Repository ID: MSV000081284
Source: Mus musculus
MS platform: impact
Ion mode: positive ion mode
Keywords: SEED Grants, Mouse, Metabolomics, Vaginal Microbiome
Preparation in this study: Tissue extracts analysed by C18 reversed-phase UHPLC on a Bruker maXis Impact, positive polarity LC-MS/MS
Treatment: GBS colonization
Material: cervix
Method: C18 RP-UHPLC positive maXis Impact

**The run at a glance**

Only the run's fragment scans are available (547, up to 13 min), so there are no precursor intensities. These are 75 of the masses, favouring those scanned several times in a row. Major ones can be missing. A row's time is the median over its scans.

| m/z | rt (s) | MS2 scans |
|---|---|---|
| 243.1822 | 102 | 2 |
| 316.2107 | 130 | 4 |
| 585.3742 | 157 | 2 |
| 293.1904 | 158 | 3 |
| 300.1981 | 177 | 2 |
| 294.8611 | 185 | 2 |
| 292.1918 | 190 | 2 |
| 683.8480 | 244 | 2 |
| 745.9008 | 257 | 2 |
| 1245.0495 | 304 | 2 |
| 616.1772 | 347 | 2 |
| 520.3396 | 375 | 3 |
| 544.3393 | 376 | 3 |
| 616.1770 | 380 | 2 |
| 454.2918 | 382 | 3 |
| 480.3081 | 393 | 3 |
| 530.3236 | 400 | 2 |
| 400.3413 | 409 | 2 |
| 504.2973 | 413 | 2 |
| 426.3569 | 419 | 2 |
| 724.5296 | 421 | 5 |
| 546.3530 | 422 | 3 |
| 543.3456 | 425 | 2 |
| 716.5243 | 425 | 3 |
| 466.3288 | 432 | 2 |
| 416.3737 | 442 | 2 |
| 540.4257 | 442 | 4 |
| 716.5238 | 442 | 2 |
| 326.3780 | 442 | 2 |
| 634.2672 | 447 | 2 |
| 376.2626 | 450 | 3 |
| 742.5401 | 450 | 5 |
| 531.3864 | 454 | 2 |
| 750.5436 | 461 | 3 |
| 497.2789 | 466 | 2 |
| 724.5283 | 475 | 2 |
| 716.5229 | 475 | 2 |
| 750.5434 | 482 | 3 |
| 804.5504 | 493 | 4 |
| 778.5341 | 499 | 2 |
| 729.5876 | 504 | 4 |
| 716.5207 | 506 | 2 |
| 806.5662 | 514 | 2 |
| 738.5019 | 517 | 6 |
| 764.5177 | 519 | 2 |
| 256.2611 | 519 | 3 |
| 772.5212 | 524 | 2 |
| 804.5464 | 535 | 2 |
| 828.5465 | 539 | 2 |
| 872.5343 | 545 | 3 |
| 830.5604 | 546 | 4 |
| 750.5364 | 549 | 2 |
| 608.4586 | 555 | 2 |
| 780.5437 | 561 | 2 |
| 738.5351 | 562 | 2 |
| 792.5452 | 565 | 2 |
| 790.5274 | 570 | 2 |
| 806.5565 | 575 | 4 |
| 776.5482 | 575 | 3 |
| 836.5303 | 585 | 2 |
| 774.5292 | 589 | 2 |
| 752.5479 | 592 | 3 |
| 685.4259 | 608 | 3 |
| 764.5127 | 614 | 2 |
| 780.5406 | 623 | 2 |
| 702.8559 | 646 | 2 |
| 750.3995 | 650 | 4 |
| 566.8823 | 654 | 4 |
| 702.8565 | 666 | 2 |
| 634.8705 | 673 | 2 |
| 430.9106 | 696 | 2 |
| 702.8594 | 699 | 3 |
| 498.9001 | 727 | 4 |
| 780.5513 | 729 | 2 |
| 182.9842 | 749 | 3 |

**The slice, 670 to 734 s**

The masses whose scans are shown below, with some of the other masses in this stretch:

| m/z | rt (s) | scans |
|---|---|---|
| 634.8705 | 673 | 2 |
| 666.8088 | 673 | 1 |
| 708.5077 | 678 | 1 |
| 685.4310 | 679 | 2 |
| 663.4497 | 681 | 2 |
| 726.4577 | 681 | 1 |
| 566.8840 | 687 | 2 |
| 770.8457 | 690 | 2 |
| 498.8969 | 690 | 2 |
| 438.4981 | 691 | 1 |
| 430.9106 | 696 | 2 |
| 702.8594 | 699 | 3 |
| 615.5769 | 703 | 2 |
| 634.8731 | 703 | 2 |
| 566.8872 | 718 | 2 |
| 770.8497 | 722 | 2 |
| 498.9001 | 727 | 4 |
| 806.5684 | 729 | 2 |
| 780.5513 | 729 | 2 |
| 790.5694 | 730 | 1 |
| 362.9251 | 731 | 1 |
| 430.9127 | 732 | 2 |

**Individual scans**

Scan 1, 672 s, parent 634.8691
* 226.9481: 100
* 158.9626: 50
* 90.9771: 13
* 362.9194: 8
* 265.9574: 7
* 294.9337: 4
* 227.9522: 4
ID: Reads as inorganic or metal-containing ion. (p = 0.80)

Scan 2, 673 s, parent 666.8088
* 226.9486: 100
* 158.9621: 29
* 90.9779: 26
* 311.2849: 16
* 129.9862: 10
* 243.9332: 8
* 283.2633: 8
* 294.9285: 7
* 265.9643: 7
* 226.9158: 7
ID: Reads as inorganic or metal-containing ion. (p = 0.80)

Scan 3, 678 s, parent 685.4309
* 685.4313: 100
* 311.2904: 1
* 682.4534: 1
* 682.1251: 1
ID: Ion formula C42H63NaO4P+; adduct and structure open. Another ion of the same compound would help confirm this.

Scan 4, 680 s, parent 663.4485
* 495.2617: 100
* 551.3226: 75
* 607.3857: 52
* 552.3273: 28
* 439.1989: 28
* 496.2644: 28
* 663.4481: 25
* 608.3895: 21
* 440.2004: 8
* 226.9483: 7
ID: Ion formula C42H64O4P+; adduct and structure open. A better scan would help confirm this. Some main peaks are unassigned, so the spectrum may be mixed.

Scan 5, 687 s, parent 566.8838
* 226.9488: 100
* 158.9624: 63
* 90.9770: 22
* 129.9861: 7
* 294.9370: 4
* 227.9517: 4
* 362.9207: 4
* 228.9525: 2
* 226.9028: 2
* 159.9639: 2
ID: Reads as inorganic or metal-containing ion. (p = 0.80)

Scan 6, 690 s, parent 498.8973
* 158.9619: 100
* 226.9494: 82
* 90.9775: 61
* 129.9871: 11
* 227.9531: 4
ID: Reads as salt cluster ion. (p = 0.96)

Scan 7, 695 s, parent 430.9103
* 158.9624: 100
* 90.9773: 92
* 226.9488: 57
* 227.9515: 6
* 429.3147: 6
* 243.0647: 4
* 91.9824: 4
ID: Reads as salt cluster ion. (p = 0.80)

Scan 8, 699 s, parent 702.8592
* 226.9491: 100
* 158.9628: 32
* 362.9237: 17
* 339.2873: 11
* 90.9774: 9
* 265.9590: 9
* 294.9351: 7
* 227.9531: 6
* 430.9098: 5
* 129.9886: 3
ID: Reads as salt cluster ion. A better scan would help confirm this. (p = 0.79)

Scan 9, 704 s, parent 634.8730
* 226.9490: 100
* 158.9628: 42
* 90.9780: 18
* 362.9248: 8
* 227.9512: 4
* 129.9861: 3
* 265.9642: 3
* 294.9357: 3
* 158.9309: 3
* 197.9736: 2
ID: Reads as salt cluster ion. (p = 0.80)

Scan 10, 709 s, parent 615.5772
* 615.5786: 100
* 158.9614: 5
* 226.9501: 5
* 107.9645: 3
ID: Reads as inorganic or metal-containing ion. A better scan would help confirm this. (p = 0.78)

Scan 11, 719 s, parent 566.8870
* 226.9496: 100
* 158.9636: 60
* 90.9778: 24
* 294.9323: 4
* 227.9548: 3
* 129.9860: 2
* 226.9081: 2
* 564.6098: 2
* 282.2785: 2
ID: Reads as salt cluster ion. (p = 0.80)

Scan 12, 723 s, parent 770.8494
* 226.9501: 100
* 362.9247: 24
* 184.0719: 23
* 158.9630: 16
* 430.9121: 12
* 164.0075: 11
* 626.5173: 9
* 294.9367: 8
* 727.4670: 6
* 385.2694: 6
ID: Reads as salt cluster ion. A better scan would help confirm this. (p = 0.88)

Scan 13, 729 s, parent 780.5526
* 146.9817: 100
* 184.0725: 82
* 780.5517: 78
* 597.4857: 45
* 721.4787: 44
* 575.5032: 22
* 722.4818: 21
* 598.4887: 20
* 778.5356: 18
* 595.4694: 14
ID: Likely formula C42H80NO8P ([M+Na]+, ion C42H80NNaO8P+). (p = 0.72).
Fragment ions:
780.5517 C42H80NNaO8P+ precursor
721.4787 C39H71NaO8P+ (C3H9N lost)
146.9817 C2H5NaO4P+

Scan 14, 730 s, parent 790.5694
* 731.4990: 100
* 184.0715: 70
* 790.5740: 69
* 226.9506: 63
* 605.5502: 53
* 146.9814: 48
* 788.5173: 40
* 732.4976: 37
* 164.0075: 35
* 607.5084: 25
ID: Best ion formula, uncertain: C44H82NNaO7P+. (p = 0.74). Likely class: Glycerophospholipids. A better scan would help confirm this.
Fragment ions:
790.5740 C44H82NNaO7P+ precursor
732.4976 C40H72NNaO7P+ (C4H10 lost)
731.4990 C41H73NaO7P+ (C3H9N lost)
164.0075 C2H8NNaO4P+
146.9814 C2H5NaO4P+

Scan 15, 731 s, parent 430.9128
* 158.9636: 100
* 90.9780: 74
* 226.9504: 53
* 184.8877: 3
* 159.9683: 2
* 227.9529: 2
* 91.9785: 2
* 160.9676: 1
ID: Reads as salt cluster ion. (p = 0.80)

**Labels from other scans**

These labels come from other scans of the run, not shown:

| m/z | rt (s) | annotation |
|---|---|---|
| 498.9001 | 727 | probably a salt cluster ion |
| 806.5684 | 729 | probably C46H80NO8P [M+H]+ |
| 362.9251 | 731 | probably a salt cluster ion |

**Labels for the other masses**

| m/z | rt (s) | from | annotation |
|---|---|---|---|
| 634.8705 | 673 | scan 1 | probably an inorganic or metal-containing ion |
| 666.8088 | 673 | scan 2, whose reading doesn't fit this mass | unassigned |
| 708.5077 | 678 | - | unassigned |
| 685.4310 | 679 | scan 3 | probably C42H63NaO4P+ |
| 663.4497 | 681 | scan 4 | probably C42H64O4P+ (the spectrum may be mixed) |
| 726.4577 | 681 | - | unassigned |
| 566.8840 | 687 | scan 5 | probably an inorganic or metal-containing ion |
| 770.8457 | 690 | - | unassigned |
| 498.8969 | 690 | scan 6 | probably a salt cluster ion |
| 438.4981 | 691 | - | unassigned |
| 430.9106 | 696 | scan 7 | probably a salt cluster ion |
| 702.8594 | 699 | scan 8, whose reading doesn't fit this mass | unassigned |
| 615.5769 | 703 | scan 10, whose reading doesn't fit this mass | unassigned |
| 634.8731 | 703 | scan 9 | probably a salt cluster ion |
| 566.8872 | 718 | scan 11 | probably a salt cluster ion |
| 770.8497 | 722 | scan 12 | probably a salt cluster ion |
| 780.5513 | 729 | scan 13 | probably C42H80NO8P [M+Na]+ |
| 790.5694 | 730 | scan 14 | tentatively C44H82NNaO7P+ |
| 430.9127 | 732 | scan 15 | probably a salt cluster ion |